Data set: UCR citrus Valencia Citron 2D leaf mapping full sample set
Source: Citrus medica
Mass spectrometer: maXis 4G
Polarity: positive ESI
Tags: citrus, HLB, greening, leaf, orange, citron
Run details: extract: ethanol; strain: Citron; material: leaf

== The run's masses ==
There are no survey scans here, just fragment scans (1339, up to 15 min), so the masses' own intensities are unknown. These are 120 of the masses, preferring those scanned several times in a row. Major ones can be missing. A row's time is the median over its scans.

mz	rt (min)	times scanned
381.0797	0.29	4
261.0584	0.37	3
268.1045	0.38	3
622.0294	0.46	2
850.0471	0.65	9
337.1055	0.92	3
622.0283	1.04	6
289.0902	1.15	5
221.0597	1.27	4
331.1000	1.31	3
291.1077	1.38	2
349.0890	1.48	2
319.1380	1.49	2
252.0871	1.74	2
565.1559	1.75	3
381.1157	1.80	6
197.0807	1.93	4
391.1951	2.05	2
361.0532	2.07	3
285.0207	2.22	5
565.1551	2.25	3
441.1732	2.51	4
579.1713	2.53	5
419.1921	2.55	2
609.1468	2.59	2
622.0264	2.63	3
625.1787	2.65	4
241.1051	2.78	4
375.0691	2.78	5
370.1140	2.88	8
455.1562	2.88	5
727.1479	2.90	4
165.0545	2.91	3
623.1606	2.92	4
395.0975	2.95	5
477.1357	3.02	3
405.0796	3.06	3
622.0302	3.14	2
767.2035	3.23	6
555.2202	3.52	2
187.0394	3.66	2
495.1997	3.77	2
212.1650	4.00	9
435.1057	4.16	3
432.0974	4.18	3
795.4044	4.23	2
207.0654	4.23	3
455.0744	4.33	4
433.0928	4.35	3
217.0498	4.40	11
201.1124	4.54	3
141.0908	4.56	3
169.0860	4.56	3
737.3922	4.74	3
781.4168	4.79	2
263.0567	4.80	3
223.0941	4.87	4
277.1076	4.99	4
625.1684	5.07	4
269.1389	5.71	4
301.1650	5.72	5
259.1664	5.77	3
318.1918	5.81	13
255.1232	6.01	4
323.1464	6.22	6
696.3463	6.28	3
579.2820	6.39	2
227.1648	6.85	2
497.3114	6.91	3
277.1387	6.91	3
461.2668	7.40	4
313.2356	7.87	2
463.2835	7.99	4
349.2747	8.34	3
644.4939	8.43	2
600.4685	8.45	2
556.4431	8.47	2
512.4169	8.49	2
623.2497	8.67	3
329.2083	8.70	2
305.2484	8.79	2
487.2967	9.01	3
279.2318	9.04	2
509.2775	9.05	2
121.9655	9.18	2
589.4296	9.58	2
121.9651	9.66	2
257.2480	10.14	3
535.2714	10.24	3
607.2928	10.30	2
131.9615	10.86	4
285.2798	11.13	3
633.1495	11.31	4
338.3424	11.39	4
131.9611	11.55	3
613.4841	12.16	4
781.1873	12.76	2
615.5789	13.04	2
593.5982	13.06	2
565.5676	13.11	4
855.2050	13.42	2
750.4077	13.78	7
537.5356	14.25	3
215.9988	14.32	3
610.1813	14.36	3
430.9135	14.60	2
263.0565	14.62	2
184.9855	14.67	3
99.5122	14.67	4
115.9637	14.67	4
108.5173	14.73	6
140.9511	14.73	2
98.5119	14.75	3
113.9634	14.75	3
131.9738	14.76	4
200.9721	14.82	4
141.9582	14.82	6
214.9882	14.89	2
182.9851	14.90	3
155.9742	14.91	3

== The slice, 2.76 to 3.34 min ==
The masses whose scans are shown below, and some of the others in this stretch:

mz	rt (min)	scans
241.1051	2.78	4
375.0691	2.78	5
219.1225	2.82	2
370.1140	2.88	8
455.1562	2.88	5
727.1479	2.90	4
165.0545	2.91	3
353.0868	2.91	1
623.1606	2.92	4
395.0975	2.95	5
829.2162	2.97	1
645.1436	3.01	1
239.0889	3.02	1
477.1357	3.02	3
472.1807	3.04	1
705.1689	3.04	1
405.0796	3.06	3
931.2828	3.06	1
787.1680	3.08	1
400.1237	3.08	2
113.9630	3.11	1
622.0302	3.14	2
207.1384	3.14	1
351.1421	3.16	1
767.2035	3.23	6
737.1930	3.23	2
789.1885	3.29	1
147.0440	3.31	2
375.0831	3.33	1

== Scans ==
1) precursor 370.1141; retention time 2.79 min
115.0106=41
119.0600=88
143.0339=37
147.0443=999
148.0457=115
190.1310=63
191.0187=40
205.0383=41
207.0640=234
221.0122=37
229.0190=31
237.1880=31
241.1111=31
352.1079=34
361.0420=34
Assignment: C16H20NO9+; most likely C16H16O9 as [M+NH4]+. No structure assigned. Another ion of the same compound would help confirm this. Estimated probability 0.77.
Peak formulas, by exact mass:
  207.0640 = C11H11O4+
  147.0443 = C9H7O2+

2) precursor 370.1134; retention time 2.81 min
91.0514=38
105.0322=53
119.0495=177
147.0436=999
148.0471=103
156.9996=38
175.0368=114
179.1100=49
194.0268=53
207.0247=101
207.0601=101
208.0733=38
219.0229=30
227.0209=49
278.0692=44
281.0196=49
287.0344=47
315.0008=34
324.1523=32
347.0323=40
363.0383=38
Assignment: C16H20NO9+; most likely C16H16O9 as [M+NH4]+. No structure assigned. Another ion of the same compound would help confirm this. Estimated probability 0.78.
Peak formulas, by exact mass:
  147.0436 = C9H7O2+
  119.0495 = C8H7O+
  105.0322 = C7H5O+

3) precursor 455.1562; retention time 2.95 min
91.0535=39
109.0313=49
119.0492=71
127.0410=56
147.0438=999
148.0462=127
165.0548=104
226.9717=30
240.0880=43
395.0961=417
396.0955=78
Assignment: C21H27O11+; most likely C21H26O11 as [M+H]+. No structure assigned. Estimated probability 0.95. Class: Cinnamic acids and derivatives.
Peak formulas, by exact mass:
  395.0961 = C18H19O10+ (loss of C3H8O)
  165.0548 = C9H9O3+
  147.0438 = C9H7O2+
  119.0492 = C8H7O+

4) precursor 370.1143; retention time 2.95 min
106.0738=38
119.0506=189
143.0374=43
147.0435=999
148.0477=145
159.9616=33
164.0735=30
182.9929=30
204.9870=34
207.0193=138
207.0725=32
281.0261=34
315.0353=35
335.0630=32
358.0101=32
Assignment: Best ion formula, uncertain: C16H20NO9+. Another ion of the same compound would help confirm this. Estimated probability 0.64.
Peak formulas, by exact mass:
  147.0435 = C9H7O2+

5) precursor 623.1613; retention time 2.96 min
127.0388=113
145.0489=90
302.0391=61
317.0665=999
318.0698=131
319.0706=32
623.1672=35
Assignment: [M+H]+ of C28H30O16; a weak lead is COc1cc(-c2oc3cc(O)cc(O)c3c(=O)c2OC2OC(COC(=O)CC(C)(O)CC(=O)O)C(O)C(O)C2O)ccc1O or something close to it. Estimated probability 0.56.
Peak formulas, by exact mass:
  317.0665 = C16H13O7+
  145.0489 = C6H9O4+
  127.0388 = C6H7O3+

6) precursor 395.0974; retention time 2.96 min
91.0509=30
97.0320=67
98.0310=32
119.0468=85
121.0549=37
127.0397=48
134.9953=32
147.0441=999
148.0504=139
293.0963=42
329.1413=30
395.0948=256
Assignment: The ion is C18H19O10+. Possibly formed in the source. Estimated probability 0.92.
Peak formulas, by exact mass:
  395.0948 = C18H19O10+ precursor
  147.0441 = C9H7O2+
  127.0397 = C6H7O3+

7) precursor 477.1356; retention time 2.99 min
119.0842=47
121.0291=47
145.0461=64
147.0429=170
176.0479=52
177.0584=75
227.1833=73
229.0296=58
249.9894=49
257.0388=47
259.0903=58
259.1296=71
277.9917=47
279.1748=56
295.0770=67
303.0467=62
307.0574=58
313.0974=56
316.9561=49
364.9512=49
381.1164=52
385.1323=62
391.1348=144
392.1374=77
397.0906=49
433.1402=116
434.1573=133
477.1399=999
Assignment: The ion is C21H26NaO11+. Another ion of the same compound would help confirm this.

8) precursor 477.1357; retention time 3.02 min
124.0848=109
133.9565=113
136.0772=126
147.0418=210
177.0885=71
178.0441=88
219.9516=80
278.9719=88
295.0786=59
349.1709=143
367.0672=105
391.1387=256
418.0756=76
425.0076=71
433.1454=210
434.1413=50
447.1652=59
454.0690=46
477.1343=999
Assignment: C21H26NaO11+; most likely C21H26O11 as [M+Na]+. No structure assigned. Estimated probability 0.91. Class: Cinnamic acids and derivatives. Another ion of the same compound would help confirm this.
Peak formulas, by exact mass:
  477.1343 = C21H26NaO11+ precursor
  433.1454 = C20H26NaO9+ (loss of CO2)
  391.1387 = C20H23O8+ (loss of CH3NaO3)
  367.0672 = C16H15O10+
  177.0885 = C9H14NaO2+
  147.0418 = C7H8NaO2+

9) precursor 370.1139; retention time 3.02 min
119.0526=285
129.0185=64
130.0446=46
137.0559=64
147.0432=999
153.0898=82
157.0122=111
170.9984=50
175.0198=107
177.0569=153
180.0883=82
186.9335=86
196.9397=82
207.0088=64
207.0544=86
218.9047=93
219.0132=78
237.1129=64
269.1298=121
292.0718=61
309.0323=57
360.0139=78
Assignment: C16H20NO9+; most likely C16H16O9 as [M+NH4]+. No structure assigned. This scan alone may not settle the call. Estimated probability 0.73.
Peak formulas, by exact mass:
  237.1129 = C13H17O4+
  219.0132 = C7H7O8+
  157.0122 = C6H5O5+
  153.0898 = C9H13O2+
  147.0432 = C9H7O2+
  129.0185 = C5H5O4+
Ranked candidates for C16H16O9 [M+NH4]+:
  COC(=O)CC(C(=O)O)C(OC(=O)C=Cc1ccc(O)cc1)C(=O)O (0.10)
  COC(=O)C(CC(=O)O)C(OC(=O)C=Cc1ccc(O)cc1)C(=O)O (in silico) (0.03)
  other (0.87)

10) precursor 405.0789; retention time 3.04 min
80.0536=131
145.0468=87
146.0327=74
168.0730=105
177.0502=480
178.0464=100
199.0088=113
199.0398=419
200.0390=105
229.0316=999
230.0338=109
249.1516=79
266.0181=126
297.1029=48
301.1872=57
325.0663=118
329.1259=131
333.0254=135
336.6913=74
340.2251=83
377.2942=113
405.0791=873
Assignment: Best ion formula, uncertain: C17H18NaO10+. Estimated probability 0.81.
Peak formulas, by exact mass:
  405.0791 = C17H18NaO10+ precursor
  325.0663 = C16H14NaO6+ (loss of CH4O4)
  229.0316 = C7H10NaO7+
  199.0398 = C12H7O3+
  177.0502 = C8H10NaO3+
  145.0468 = C4H10NaO4+

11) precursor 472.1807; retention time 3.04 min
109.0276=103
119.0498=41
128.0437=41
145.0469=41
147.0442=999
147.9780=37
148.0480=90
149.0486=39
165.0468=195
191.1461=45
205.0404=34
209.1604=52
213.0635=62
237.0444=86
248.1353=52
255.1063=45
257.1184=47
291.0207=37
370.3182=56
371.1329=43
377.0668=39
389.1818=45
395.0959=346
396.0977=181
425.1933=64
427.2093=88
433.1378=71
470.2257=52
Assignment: Comes out with scan 8, and together they fit one molecule, C21H26O11, as [M+Na]+ there and [M+NH4]+ here. The ion is then C21H30NO11+.
Peak formulas, by exact mass:
  395.0959 = C18H19O10+
  371.1329 = C17H23O9+
  255.1063 = C9H19O8+
  147.0442 = C9H7O2+
  119.0498 = C8H7O+
  109.0276 = C6H5O2+

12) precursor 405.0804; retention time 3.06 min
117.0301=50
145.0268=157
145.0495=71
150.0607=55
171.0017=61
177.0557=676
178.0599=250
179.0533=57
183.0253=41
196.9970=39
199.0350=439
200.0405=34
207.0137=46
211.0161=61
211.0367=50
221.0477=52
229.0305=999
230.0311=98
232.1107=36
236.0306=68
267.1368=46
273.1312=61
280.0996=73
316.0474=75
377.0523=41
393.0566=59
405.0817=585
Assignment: C17H18NaO10+; most likely C17H18O10 as [M+Na]+. No structure assigned. Estimated probability 0.96.
Peak formulas, by exact mass:
  405.0817 = C17H18NaO10+ precursor
  229.0305 = C7H10NaO7+
  207.0137 = C6H7O8+
  199.0350 = C10H8NaO3+
  183.0253 = C6H8NaO5+
  179.0533 = C6H11O6+
  145.0495 = C6H9O4+
  117.0301 = C6H6NaO+
Ranked candidates for C17H18O10 [M+Na]+:
  COC(=O)C(O)C1OC(=O)C(O)C1OC(=O)C=Cc1ccc(O)c(OC)c1 (0.21)
  COC(=O)C(CC(=O)O)C(OC(=O)C=Cc1ccc(O)c(OC)c1)C(=O)O (in silico) (0.09)
  COC(=O)C(OC(=O)C=Cc1ccc(O)c(OC)c1)C(CC(=O)O)C(=O)O (in silico) (0.03)
  other (0.67)

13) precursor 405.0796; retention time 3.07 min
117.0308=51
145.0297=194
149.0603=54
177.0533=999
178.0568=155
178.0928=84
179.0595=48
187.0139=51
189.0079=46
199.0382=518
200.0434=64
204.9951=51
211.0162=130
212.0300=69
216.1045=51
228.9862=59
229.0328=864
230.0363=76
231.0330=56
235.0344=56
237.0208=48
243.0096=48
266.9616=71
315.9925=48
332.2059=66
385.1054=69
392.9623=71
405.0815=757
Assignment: C17H18NaO10+; most likely C17H18O10 as [M+Na]+. No structure assigned. Estimated probability 0.96.
Peak formulas, by exact mass:
  405.0815 = C17H18NaO10+ precursor
  243.0096 = C7H8NaO8+
  237.0208 = C5H10NaO9+
  235.0344 = C13H8NaO3+
  204.9951 = C4H6NaO8+
  199.0382 = C12H7O3+
  177.0533 = C10H9O3+
  149.0603 = C9H9O2+
  117.0308 = C6H6NaO+
Ranked candidates for C17H18O10 [M+Na]+:
  COC(=O)C(O)C1OC(=O)C(O)C1OC(=O)C=Cc1ccc(O)c(OC)c1 (0.21)
  COC(=O)C(CC(=O)O)C(OC(=O)C=Cc1ccc(O)c(OC)c1)C(=O)O (in silico) (0.09)
  COC(=O)C(OC(=O)C=Cc1ccc(O)c(OC)c1)C(CC(=O)O)C(=O)O (in silico) (0.03)
  other (0.67)

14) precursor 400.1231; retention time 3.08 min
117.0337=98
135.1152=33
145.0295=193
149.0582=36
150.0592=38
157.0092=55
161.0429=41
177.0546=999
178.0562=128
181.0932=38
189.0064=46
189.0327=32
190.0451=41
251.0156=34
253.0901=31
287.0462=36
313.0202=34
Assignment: Comes out with scan 12, and together they fit one molecule, C17H18O10, as [M+Na]+ there and [M+NH4]+ here. The ion is then C17H22NO10+.
Peak formulas, by exact mass:
  177.0546 = C10H9O3+
  161.0429 = C6H9O5+
  117.0337 = C8H5O+
Ranked candidates for C17H18O10 [M+NH4]+:
  COC(=O)C(O)C1OC(=O)C(O)C1OC(=O)C=Cc1ccc(O)c(OC)c1 (0.12)
  COC(=O)C(CC(=O)O)C(OC(=O)C=Cc1ccc(O)c(OC)c1)C(=O)O (in silico) (0.04)
  other (0.84)

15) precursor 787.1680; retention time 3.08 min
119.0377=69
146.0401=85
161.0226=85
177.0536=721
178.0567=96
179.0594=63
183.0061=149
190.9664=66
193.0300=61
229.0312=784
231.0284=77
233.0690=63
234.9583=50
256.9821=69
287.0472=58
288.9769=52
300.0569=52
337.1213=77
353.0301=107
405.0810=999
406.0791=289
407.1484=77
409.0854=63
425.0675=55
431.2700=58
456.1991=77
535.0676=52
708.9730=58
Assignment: Appears at about the same time as scan 12, and together they fit one molecule, C17H18O10, as [M+Na]+ there and [2M+Na]+ here. So this ion is probably C34H36NaO20+.
Peak formulas, by exact mass:
  288.9769 = C7H6NaO11+
  231.0284 = C12H7O5+
  229.0312 = C7H10NaO7+
  193.0300 = C4H10NaO7+
  177.0536 = C10H9O3+
  161.0226 = C9H5O3+

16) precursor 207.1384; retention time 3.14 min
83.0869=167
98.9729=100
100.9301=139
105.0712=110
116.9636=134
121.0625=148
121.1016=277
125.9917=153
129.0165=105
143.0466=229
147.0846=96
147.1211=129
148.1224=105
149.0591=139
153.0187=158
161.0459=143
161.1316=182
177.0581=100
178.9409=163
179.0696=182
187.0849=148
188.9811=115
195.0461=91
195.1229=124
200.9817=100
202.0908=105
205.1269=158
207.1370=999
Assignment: The ion is C13H19O2+. Much of the strong signal is not assigned to this ion.

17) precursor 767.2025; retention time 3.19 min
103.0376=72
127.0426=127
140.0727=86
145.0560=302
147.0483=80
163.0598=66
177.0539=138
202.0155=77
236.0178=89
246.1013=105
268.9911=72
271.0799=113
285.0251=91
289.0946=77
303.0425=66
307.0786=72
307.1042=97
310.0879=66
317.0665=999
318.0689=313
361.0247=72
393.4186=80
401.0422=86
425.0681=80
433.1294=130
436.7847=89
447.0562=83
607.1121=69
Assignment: Best ion formula, uncertain: C34H39O20+. Estimated probability 0.81.
Peak formulas, by exact mass:
  607.1121 = C23H27O19+
  447.0562 = C20H15O12+
  425.0681 = C18H17O12+
  317.0665 = C16H13O7+
  307.0786 = C15H15O7+
  285.0251 = C11H9O9+
  271.0799 = C12H15O7+
  177.0539 = C10H9O3+
  163.0598 = C6H11O5+
  103.0376 = C4H7O3+

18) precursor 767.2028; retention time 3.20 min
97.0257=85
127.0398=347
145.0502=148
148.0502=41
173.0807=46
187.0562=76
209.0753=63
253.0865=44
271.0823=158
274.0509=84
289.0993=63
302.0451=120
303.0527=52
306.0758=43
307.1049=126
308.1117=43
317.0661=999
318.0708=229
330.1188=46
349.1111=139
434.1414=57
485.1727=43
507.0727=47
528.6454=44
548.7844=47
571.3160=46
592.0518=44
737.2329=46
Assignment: C34H39O20+; most likely C34H38O20 as [M+H]+. No structure assigned. Estimated probability 0.76.
Peak formulas, by exact mass:
  507.0727 = C22H19O14+
  349.1111 = C14H21O10+
  317.0661 = C16H13O7+
  303.0527 = C8H15O12+
  289.0993 = C23H13+
  271.0823 = C12H15O7+
  253.0865 = C16H13O3+
  173.0807 = C8H13O4+
  145.0502 = C6H9O4+
  127.0398 = C6H7O3+

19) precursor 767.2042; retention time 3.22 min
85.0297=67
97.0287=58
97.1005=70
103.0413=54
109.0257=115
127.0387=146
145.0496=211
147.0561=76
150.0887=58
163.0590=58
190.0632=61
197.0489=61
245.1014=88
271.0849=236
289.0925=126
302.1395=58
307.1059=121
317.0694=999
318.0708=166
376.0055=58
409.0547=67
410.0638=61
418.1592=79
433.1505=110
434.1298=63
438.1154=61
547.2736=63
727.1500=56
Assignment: Best ion formula, uncertain: C34H39O20+. Estimated probability 0.60.
Peak formulas, by exact mass:
  409.0547 = C21H13O9+
  317.0694 = C9H17O12+
  289.0925 = C12H17O8+
  245.1014 = C11H17O6+
  163.0590 = C6H11O5+
  145.0496 = C6H9O4+
  127.0387 = C6H7O3+
  97.1005 = C7H13+
  97.0287 = C5H5O2+

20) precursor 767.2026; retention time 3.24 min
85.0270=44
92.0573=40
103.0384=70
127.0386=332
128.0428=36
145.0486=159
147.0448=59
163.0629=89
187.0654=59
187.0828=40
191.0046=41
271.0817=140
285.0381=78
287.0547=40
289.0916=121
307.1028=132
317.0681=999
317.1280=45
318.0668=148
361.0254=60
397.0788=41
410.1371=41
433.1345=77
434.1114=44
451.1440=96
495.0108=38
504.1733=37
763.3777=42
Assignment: C34H39O20+; most likely C34H38O20 as [M+H]+. No structure assigned. Estimated probability 0.83.
Peak formulas, by exact mass:
  451.1440 = C18H27O13+
  433.1345 = C18H25O12+
  397.0788 = C10H21O16+
  317.0681 = C9H17O12+
  307.1028 = C12H19O9+
  289.0916 = C12H17O8+
  285.0381 = C15H9O6+
  271.0817 = C12H15O7+
  147.0448 = C9H7O2+
  145.0486 = C6H9O4+
  127.0386 = C6H7O3+
  103.0384 = C4H7O3+
  85.0270 = C4H5O2+
Ranked candidates for C34H38O20 [M+H]+:
  COc1cc(-c2oc3cc(O)cc(O)c3c(=O)c2OC2OC(COC(=O)CC(C)(O)CC(=O)O)C(O)C(O)C2OC2OC(C)C(=O)C(O)C2O)ccc1O (in silico) (0.11)
  other (0.89)

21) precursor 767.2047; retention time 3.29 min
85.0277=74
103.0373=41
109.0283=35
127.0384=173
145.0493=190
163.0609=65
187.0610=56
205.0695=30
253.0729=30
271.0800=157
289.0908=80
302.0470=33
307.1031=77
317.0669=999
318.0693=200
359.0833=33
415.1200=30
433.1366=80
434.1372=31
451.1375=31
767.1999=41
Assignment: C34H39O20+; most likely C34H38O20 as [M+H]+. No structure assigned. Estimated probability 0.87.
Peak formulas, by exact mass:
  767.1999 = C34H39O20+ precursor
  317.0669 = C16H13O7+
  307.1031 = C12H19O9+
  289.0908 = C12H17O8+
  271.0800 = C12H15O7+
  187.0610 = C8H11O5+
  163.0609 = C6H11O5+
  145.0493 = C6H9O4+
  127.0384 = C6H7O3+
  103.0373 = C4H7O3+
  85.0277 = C4H5O2+
Ranked candidates for C34H38O20 [M+H]+:
  COc1cc(-c2oc3cc(O)cc(O)c3c(=O)c2OC2OC(COC(=O)CC(C)(O)CC(=O)O)C(O)C(O)C2OC2OC(C)C(=O)C(O)C2O)ccc1O (in silico) (0.11)
  other (0.89)

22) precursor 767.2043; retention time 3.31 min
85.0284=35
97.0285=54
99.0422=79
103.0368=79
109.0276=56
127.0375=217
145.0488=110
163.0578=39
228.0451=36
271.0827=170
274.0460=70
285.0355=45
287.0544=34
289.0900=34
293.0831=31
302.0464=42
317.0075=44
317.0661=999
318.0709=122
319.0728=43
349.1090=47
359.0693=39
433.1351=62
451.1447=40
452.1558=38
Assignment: C34H39O20+; most likely C34H38O20 as [M+H]+. No structure assigned. Estimated probability 0.84.
Peak formulas, by exact mass:
  451.1447 = C18H27O13+
  433.1351 = C18H25O12+
  317.0661 = C16H13O7+
  271.0827 = C12H15O7+
  145.0488 = C6H9O4+
  127.0375 = C6H7O3+
  109.0276 = C6H5O2+
  97.0285 = C5H5O2+
Ranked candidates for C34H38O20 [M+H]+:
  COc1cc(-c2oc3cc(O)cc(O)c3c(=O)c2OC2OC(COC(=O)CC(C)(O)CC(=O)O)C(O)C(O)C2OC2OC(C)C(=O)C(O)C2O)ccc1O (in silico) (0.11)
  other (0.89)

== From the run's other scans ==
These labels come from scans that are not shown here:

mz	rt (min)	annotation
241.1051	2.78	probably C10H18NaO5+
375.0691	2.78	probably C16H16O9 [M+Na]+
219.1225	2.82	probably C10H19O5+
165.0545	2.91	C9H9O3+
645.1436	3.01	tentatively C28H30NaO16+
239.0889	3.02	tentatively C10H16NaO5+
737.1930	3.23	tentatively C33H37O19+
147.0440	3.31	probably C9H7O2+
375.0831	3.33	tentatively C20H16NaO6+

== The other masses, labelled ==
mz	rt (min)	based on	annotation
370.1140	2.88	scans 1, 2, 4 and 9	probably C16H16O9 [M+NH4]+
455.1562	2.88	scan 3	probably C21H26O11 [M+H]+
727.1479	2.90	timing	probably [2M+Na]+ of the molecule that gives 370.1140 (C16H16O9)
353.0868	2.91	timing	probably [M+H]+ of the molecule that gives 370.1140 (C16H16O9)
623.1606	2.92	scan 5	tentatively COc1cc(-c2oc3cc(O)cc(O)c3c(=O)c2OC2OC(COC(=O)CC(C)(O)CC(=O)O)C(O)C(O)C2O)ccc1O or an isomer, C28H30O16 [M+H]+
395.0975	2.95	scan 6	probably C18H19O10+
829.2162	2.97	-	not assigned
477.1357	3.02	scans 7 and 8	probably C21H26O11 [M+Na]+
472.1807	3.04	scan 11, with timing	probably [M+NH4]+ of the molecule that gives 477.1357 (C21H26O11)
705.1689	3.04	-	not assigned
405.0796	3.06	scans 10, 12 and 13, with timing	probably [M+Na]+ of the molecule that gives 400.1237 (C17H18O10)
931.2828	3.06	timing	probably [2M+Na]+ of the molecule that gives 477.1357 (C21H26O11)
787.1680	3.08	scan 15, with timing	probably [2M+Na]+ of the molecule that gives 400.1237 (C17H18O10)
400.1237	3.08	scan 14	probably C17H18O10 [M+NH4]+
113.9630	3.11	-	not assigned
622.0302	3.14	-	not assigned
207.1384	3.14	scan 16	probably C13H19O2+ (the spectrum may be mixed)
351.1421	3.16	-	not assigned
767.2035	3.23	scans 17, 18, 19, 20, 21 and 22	probably C34H38O20 [M+H]+
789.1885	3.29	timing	probably [M+Na]+ of the molecule that gives 767.2035 (C34H38O20)

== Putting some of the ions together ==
- At 2.88 min, 3 masses probably come from one molecule, C16H16O9: 370.1140 [M+NH4]+, 353.0868 [M+H]+ and 727.1479 [2M+Na]+.
- At 3.02 min, 3 masses probably come from one molecule, C21H26O11: 477.1357 [M+Na]+, 472.1807 [M+NH4]+ and 931.2828 [2M+Na]+.
- At 3.08 min, 3 masses probably come from one molecule, C17H18O10: 400.1237 [M+NH4]+, 405.0796 [M+Na]+ and 787.1680 [2M+Na]+.
- At 3.23 min, 2 masses probably come from one molecule, C34H38O20: 767.2035 [M+H]+ and 789.1885 [M+Na]+.